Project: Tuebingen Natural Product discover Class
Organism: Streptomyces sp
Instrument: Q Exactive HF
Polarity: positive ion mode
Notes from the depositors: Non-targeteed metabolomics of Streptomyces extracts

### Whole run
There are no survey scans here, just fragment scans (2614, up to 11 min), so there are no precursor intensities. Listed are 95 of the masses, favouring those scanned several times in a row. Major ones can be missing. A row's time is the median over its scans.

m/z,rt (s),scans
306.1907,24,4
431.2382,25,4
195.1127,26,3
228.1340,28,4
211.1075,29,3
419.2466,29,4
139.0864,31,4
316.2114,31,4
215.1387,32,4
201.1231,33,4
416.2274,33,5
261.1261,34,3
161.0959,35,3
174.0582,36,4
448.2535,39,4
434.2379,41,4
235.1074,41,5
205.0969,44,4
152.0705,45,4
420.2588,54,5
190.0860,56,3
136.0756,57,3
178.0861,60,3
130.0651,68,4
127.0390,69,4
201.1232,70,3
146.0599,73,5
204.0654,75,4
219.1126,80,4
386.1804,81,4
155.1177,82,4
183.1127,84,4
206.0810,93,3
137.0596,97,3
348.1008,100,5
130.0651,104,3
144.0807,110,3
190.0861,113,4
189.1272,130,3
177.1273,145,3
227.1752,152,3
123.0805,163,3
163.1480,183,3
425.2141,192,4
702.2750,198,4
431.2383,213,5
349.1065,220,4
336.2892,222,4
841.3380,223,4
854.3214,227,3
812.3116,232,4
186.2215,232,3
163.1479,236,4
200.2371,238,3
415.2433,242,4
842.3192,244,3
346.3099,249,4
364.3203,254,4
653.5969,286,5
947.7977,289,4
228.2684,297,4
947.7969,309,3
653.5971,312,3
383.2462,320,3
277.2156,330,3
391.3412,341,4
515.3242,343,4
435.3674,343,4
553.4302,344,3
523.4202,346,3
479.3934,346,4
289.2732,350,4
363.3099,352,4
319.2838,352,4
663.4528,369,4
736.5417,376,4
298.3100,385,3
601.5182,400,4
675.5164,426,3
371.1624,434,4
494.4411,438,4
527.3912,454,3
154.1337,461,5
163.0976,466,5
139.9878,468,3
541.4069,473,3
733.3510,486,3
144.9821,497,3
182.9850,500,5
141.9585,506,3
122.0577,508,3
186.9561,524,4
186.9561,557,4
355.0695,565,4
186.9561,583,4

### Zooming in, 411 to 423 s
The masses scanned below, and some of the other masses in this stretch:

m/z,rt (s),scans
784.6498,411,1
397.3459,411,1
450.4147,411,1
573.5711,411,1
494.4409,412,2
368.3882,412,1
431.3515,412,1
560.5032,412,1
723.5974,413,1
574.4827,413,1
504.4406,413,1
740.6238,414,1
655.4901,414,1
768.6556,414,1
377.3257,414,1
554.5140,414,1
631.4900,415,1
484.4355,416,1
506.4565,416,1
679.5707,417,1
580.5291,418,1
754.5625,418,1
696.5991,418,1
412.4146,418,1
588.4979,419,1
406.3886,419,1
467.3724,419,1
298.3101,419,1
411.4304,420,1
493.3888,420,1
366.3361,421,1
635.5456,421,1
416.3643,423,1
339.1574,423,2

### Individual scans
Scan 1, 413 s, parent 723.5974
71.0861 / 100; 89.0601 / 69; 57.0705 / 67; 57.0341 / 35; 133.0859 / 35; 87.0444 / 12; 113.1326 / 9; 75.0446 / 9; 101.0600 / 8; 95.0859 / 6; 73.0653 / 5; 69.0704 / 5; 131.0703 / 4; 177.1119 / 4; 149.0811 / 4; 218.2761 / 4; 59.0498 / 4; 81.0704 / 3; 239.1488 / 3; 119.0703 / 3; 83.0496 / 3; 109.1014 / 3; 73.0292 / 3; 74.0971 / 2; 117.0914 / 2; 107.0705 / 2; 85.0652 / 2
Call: Best ion formula, uncertain: C40H83O10+. Class: Glycerolipids.
Peak assignments: 149.0811 C6H13O4+; 131.0703 C6H11O3+; 113.1326 C8H17+; 101.0600 C5H9O2+; 95.0859 C7H11+; 87.0444 C4H7O2+; 75.0446 C3H7O2+; 73.0653 C4H9O+; 71.0861 C5H11+; 69.0704 C5H9+; 57.0705 C4H9+; 57.0341 C3H5O+

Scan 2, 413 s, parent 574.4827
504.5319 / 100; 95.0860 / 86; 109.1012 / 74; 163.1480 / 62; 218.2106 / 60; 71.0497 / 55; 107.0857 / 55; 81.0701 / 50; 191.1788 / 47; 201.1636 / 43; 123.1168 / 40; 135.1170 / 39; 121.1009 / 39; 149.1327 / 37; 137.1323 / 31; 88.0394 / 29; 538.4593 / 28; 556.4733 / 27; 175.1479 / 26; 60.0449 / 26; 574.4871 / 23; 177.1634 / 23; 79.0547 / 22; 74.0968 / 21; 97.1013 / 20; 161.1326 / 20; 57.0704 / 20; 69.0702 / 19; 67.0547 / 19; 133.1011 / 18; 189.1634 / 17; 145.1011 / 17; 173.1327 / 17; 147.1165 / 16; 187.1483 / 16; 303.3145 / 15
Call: Likely formula C36H63NO4 ([M+H]+, ion C36H64NO4+). Class: Prenol lipids.
Peak assignments: 574.4871 C36H64NO4+ precursor; 556.4733 C36H62NO3+ (loss of H2O); 201.1636 C15H21+; 191.1788 C14H23+; 189.1634 C14H21+; 187.1483 C14H19+; 177.1634 C13H21+; 175.1479 C13H19+; 173.1327 C13H17+; 163.1480 C12H19+; 161.1326 C12H17+; 149.1327 C11H17+; 147.1165 C11H15+; 145.1011 C11H13+; 137.1323 C10H17+; 135.1170 C10H15+; 133.1011 C10H13+; 123.1168 C9H15+; 121.1009 C9H13+; 109.1012 C8H13+; 107.0857 C8H11+; 97.1013 C7H13+; 95.0860 C7H11+; 88.0394 C3H6NO2+; 81.0701 C6H9+; 79.0547 C6H7+; 74.0968 C4H12N+; 71.0497 C4H7O+; 69.0702 C5H9+; 67.0547 C5H7+; 60.0449 C2H6NO+; 57.0704 C4H9+

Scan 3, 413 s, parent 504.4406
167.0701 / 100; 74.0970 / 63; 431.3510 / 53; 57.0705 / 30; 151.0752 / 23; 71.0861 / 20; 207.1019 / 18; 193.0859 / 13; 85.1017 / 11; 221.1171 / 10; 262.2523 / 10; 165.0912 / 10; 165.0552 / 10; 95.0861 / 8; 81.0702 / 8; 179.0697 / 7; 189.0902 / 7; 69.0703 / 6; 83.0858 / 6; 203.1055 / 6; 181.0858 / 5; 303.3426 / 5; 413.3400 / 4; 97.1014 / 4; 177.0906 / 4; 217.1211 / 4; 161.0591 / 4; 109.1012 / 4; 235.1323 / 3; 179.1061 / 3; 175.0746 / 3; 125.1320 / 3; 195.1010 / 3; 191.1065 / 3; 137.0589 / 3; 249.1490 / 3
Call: Best ion formula, uncertain: C32H58NO3+.
Peak assignments: 262.2523 C18H32N+; 221.1171 C13H17O3+; 207.1019 C12H15O3+; 193.0859 C11H13O3+; 189.0902 C12H13O2+; 181.0858 C10H13O3+; 179.0697 C10H11O3+; 177.0906 C11H13O2+; 167.0701 C9H11O3+; 165.0912 C10H13O2+; 165.0552 C9H9O3+; 161.0591 C10H9O2+; 151.0752 C9H11O2+; 97.1014 C7H13+; 95.0861 C7H11+; 85.1017 C6H13+; 83.0858 C6H11+; 81.0702 C6H9+; 74.0970 C4H12N+; 71.0861 C5H11+; 69.0703 C5H9+; 57.0705 C4H9+

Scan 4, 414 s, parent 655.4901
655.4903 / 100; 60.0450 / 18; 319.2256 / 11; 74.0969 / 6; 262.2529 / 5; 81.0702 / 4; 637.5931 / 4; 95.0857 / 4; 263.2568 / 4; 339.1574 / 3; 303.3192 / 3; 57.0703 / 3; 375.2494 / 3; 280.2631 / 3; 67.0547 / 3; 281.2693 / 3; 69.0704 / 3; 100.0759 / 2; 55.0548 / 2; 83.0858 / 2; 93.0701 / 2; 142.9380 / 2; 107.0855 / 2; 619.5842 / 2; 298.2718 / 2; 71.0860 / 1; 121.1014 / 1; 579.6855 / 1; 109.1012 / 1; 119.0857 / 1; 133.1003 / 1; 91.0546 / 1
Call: Best ion formula, uncertain: C39H68NaO6+. Another ion of the same compound would help confirm this.

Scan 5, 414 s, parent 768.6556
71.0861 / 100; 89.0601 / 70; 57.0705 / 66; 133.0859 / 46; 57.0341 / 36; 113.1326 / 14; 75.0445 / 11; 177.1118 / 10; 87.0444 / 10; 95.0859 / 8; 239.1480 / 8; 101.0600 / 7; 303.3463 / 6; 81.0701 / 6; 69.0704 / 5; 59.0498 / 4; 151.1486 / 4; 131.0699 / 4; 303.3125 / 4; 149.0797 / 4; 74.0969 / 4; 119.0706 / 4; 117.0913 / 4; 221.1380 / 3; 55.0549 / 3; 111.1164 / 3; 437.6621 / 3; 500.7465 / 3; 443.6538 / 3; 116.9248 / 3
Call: Low-mass fragments fit 133.0859 C6H13O3+, 113.1326 C8H17+, 101.0600 C5H9O2+, 95.0859 C7H11+, 89.0601 C4H9O2+, 87.0444 C4H7O2+, 81.0701 C6H9+, 75.0445 C3H7O2+, 71.0861 C5H11+. Possible markers: 133.0859 (polyethylene glycol unit), 89.0601 (polyethylene glycol unit).

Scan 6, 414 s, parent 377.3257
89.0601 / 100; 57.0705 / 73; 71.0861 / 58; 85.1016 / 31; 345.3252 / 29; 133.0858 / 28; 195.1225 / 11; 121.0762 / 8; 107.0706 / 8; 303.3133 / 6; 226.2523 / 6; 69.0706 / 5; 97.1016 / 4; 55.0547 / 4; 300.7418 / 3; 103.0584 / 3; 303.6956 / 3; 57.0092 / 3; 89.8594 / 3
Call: Tentatively 2-[2-[2-(2-tridecoxyethoxy)ethoxy]ethoxy]ethanol, CCCCCCCCCCCCCOCCOCCOCCOCCO or a related isomer (C21H44O5, [M+H]+). Class: Organooxygen compounds.
Peak assignments: 195.1225 C8H19O5+; 107.0706 C4H11O3+; 85.1016 C6H13+; 71.0861 C5H11+; 69.0706 C5H9+; 57.0705 C4H9+

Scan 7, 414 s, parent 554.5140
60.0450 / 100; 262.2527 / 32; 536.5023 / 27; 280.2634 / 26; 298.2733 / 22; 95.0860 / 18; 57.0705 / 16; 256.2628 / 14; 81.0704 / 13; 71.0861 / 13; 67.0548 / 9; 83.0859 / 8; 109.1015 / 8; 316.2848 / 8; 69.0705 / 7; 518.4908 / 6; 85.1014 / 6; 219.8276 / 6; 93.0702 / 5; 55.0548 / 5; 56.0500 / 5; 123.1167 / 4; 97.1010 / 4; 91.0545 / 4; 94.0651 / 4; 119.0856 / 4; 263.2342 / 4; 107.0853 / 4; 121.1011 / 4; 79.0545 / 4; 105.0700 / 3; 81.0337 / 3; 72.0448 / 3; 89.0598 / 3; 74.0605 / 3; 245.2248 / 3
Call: A weak lead: Cer 34:1;O3, C34H67NO4, [M+H]+.
Peak assignments: 316.2848 C18H38NO3+; 280.2634 C18H34NO+; 262.2527 C18H32N+; 256.2628 C16H34NO+; 123.1167 C9H15+; 109.1015 C8H13+; 97.1010 C7H13+; 95.0860 C7H11+; 93.0702 C7H9+; 91.0545 C7H7+; 85.1014 C6H13+; 83.0859 C6H11+; 81.0704 C6H9+; 71.0861 C5H11+; 69.0705 C5H9+; 67.0548 C5H7+; 60.0450 C2H6NO+; 57.0705 C4H9+; 56.0500 C3H6N+; 55.0548 C4H7+

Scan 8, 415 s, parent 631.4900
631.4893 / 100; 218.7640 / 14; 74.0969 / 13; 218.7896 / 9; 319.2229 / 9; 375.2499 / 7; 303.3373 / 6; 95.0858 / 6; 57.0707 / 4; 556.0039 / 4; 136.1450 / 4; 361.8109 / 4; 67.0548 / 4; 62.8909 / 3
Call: Low-mass fragments fit 95.0858 C7H11+, 74.0969 C4H12N+.

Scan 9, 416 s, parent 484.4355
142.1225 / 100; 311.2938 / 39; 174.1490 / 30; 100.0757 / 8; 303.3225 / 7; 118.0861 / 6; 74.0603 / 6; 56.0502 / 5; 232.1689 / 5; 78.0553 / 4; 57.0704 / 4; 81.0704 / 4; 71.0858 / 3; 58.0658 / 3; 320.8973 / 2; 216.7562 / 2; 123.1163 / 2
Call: Best ion formula, uncertain: C29H58NO4+. Class: Fatty Acyls.
Peak assignments: 311.2938 C20H39O2+; 232.1689 C15H22NO+; 174.1490 C9H20NO2+; 142.1225 C8H16NO+; 118.0861 C5H12NO2+; 100.0757 C5H10NO+; 78.0553 C2H8NO2+; 74.0603 C3H8NO+; 56.0502 C3H6N+

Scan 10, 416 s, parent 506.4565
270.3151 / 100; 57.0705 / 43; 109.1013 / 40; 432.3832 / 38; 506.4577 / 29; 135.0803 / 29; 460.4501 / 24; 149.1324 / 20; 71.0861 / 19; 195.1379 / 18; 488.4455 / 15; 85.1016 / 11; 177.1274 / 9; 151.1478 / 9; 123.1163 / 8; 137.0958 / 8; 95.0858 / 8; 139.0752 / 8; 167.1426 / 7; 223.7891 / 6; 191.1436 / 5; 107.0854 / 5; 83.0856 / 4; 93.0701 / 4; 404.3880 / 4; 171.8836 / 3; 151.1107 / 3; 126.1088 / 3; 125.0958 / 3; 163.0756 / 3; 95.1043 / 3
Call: Likely formula C32H59NO3 ([M+H]+, ion C32H60NO3+).
Peak assignments: 506.4577 C32H60NO3+ precursor; 488.4455 C32H58NO2+ (loss of H2O); 432.3832 C28H50NO2+ (loss of C4H10O); 270.3151 C18H40N+; 195.1379 C12H19O2+; 191.1436 C13H19O+; 177.1274 C12H17O+; 167.1426 C11H19O+; 151.1478 C11H19+; 149.1324 C11H17+; 139.0752 C8H11O2+; 137.0958 C9H13O+; 135.0803 C9H11O+; 123.1163 C9H15+; 109.1013 C8H13+; 107.0854 C8H11+; 95.0858 C7H11+; 85.1016 C6H13+; 71.0861 C5H11+; 57.0705 C4H9+

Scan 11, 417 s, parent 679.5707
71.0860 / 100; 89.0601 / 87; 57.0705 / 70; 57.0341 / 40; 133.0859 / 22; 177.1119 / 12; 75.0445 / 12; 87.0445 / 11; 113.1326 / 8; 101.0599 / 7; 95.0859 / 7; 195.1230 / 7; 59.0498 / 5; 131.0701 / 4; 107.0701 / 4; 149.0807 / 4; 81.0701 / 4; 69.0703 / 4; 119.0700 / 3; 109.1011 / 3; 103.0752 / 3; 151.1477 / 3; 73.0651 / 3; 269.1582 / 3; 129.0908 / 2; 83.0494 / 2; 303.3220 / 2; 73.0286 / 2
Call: Best ion formula, uncertain: C38H79O9+.
Peak assignments: 195.1230 C8H19O5+; 149.0807 C6H13O4+; 131.0701 C6H11O3+; 113.1326 C8H17+; 107.0701 C4H11O3+; 101.0599 C5H9O2+; 95.0859 C7H11+; 87.0445 C4H7O2+; 81.0701 C6H9+; 75.0445 C3H7O2+; 71.0860 C5H11+; 59.0498 C3H7O+; 57.0705 C4H9+; 57.0341 C3H5O+

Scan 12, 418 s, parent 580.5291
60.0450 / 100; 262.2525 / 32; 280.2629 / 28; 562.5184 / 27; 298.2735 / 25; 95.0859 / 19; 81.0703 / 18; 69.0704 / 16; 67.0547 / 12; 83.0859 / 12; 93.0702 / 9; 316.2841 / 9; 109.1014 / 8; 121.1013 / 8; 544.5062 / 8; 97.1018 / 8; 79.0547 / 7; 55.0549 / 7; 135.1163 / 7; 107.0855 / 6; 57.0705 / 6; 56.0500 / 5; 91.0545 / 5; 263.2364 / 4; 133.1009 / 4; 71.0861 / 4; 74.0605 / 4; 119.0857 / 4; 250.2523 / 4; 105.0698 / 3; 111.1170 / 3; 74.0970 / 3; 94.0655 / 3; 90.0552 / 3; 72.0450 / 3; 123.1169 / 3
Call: Likely formula C36H69NO4 ([M+H]+, ion C36H70NO4+).
Peak assignments: 562.5184 C36H68NO3+ (loss of H2O); 316.2841 C18H38NO3+; 298.2735 C18H36NO2+; 280.2629 C18H34NO+; 263.2364 C18H31O+; 262.2525 C18H32N+; 135.1163 C10H15+; 133.1009 C10H13+; 121.1013 C9H13+; 109.1014 C8H13+; 107.0855 C8H11+; 97.1018 C7H13+; 95.0859 C7H11+; 93.0702 C7H9+; 91.0545 C7H7+; 83.0859 C6H11+; 81.0703 C6H9+; 79.0547 C6H7+; 71.0861 C5H11+; 69.0704 C5H9+; 67.0547 C5H7+; 60.0450 C2H6NO+; 57.0705 C4H9+; 56.0500 C3H6N+; 55.0549 C4H7+

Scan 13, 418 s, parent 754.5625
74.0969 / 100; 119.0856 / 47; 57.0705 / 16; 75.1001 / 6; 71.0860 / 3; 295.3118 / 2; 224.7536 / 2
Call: Low-mass fragments fit 119.0856 C9H11+, 74.0969 C4H12N+.

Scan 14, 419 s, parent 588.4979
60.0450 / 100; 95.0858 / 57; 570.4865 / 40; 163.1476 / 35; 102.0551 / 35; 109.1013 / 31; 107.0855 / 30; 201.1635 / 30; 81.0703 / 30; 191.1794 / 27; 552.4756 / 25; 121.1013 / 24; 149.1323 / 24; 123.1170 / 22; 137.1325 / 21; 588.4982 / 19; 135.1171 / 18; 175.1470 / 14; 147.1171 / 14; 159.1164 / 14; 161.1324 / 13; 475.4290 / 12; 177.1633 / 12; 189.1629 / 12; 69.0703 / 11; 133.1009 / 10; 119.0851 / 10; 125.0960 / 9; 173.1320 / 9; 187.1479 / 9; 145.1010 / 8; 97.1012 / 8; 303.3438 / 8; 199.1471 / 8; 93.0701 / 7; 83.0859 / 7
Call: Likely formula C37H65NO4 ([M+H]+, ion C37H66NO4+). Class: Prenol lipids.
Peak assignments: 588.4982 C37H66NO4+ precursor; 475.4290 C35H55+; 201.1635 C15H21+; 191.1794 C14H23+; 187.1479 C14H19+; 177.1633 C13H21+; 173.1320 C13H17+; 163.1476 C12H19+; 161.1324 C12H17+; 159.1164 C12H15+; 149.1323 C11H17+; 147.1171 C11H15+; 145.1010 C11H13+; 137.1325 C10H17+; 135.1171 C10H15+; 133.1009 C10H13+; 125.0960 C8H13O+; 123.1170 C9H15+; 121.1013 C9H13+; 119.0851 C9H11+; 109.1013 C8H13+; 107.0855 C8H11+; 102.0551 C4H8NO2+; 97.1012 C7H13+; 95.0858 C7H11+; 93.0701 C7H9+; 83.0859 C6H11+; 81.0703 C6H9+; 69.0703 C5H9+; 60.0450 C2H6NO+
Chance of each structure for C37H65NO4 [M+H]+: CC(=O)NCC(O)C(O)C(O)CCC(C)C1CCC2(C)C1CCC1(C)C2CCC2C3(C)CCCC(C)(C)C3CCC21C (in silico): 0.15; CC(=O)OC(CN)C(O)C(O)CCC(C)C1CCC2(C)C1CCC1(C)C2CCC2C3(C)CCCC(C)(C)C3CCC21C: 0.07; none of these: 0.78

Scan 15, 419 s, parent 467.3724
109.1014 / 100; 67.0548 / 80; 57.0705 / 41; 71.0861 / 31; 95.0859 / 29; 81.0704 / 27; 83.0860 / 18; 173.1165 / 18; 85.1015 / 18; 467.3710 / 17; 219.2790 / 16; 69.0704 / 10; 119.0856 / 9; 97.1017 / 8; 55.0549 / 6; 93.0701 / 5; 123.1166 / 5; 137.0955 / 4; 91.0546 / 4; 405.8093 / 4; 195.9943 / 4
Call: Best ion formula, uncertain: C28H51O5+.
Peak assignments: 467.3710 C28H51O5+ precursor; 173.1165 C9H17O3+; 123.1166 C9H15+; 119.0856 C9H11+; 109.1014 C8H13+; 97.1017 C7H13+; 95.0859 C7H11+; 93.0701 C7H9+; 85.1015 C6H13+; 83.0860 C6H11+; 81.0704 C6H9+; 71.0861 C5H11+; 69.0704 C5H9+; 67.0548 C5H7+; 57.0705 C4H9+; 55.0549 C4H7+

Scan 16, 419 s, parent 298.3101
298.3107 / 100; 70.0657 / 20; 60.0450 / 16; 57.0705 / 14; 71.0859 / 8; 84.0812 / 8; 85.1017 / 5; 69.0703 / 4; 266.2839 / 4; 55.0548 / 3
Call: Likely formula C19H39NO ([M+H]+, ion C19H40NO+).
Peak assignments: 298.3107 C19H40NO+ precursor; 266.2839 C18H36N+ (loss of CH4O); 85.1017 C6H13+; 84.0812 C5H10N+; 71.0859 C5H11+; 70.0657 C4H8N+; 69.0703 C5H9+; 60.0450 C2H6NO+; 57.0705 C4H9+; 55.0548 C4H7+

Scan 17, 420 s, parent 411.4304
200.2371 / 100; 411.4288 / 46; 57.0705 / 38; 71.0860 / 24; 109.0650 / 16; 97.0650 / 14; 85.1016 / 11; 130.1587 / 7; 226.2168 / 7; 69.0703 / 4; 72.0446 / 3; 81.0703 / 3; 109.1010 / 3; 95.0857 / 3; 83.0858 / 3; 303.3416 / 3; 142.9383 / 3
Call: Likely formula C26H54N2O ([M+H]+, ion C26H55N2O+).
Peak assignments: 411.4288 C26H55N2O+ precursor; 226.2168 C14H28NO+; 200.2371 C13H30N+; 130.1587 C8H20N+; 109.0650 C7H9O+; 97.0650 C6H9O+; 85.1016 C6H13+; 71.0860 C5H11+; 69.0703 C5H9+; 57.0705 C4H9+

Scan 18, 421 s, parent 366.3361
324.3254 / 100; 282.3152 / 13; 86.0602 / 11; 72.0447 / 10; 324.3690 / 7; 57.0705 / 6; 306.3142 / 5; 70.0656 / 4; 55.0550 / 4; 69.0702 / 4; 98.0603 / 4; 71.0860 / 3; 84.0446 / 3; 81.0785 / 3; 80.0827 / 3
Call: Composition C23H44NO2+; not identified further.

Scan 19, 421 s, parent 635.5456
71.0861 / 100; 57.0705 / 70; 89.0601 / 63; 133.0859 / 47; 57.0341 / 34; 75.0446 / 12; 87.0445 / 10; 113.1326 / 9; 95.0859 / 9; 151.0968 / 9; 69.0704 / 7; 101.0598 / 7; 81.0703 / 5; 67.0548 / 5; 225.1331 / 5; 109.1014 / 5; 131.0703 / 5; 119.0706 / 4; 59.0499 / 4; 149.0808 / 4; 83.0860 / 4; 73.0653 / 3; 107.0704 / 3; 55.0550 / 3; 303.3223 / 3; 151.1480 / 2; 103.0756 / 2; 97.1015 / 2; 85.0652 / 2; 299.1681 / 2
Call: Low-mass fragments fit 151.0968 C6H15O4+, 133.0859 C6H13O3+, 113.1326 C8H17+, 101.0598 C5H9O2+, 95.0859 C7H11+, 89.0601 C4H9O2+, 87.0445 C4H7O2+, 81.0703 C6H9+, 75.0446 C3H7O2+, 71.0861 C5H11+, 69.0704 C5H9+. Possible markers: 133.0859 (polyethylene glycol unit), 89.0601 (polyethylene glycol unit).

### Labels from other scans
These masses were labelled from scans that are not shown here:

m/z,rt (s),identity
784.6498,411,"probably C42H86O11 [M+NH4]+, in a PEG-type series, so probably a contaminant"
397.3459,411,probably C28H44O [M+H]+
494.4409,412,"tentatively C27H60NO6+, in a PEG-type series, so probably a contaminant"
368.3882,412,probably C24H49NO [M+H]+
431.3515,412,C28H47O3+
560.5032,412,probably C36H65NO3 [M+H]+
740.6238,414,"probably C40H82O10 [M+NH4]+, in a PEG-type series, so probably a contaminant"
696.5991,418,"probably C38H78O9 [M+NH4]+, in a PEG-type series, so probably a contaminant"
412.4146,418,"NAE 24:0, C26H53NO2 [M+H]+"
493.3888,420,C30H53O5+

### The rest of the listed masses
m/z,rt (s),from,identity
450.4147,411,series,"likely a PEG-type polymer or detergent, one of a series 44.026 Da apart in neutral mass"
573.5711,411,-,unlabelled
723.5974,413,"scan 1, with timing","probably [M+H]+ of the molecule that gives 740.6238 (C40H82O10), in a PEG-type series, so probably a contaminant"
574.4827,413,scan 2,probably C36H63NO4 [M+H]+
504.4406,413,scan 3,tentatively C32H58NO3+
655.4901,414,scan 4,tentatively C39H68NaO6+
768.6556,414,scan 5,unlabelled
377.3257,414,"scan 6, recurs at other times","tentatively 2-[2-[2-(2-tridecoxyethoxy)ethoxy]ethoxy]ethanol or an isomer, C21H44O5 [M+H]+, usually a lab contaminant (perhaps background, or a peak's tail)"
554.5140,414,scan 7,"tentatively Cer 34:1;O3, C34H67NO4 [M+H]+"
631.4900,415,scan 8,unlabelled
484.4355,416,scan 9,tentatively C29H58NO4+
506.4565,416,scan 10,probably C32H59NO3 [M+H]+
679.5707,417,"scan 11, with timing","probably [M+H]+ of the molecule that gives 696.5991 (C38H78O9), in a PEG-type series, so probably a contaminant"
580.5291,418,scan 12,probably C36H69NO4 [M+H]+
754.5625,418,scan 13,unlabelled
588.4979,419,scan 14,probably C37H65NO4 [M+H]+
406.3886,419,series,"likely a PEG-type polymer or detergent, one of a series 44.026 Da apart in neutral mass"
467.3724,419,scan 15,tentatively C28H51O5+
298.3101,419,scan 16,probably C19H39NO [M+H]+
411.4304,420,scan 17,probably C26H54N2O [M+H]+
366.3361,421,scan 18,probably C23H44NO2+
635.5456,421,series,"likely a PEG-type polymer or detergent, one of a series 44.026 Da apart in neutral mass"
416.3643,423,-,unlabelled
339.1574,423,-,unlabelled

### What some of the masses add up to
- At 414 s, 2 masses probably come from one molecule, C40H82O10, in a PEG-type series, so probably a contaminant: 740.6238 [M+NH4]+ and 723.5974 [M+H]+.
- At 418 s, 2 masses probably come from one molecule, C38H78O9, in a PEG-type series, so probably a contaminant: 696.5991 [M+NH4]+ and 679.5707 [M+H]+.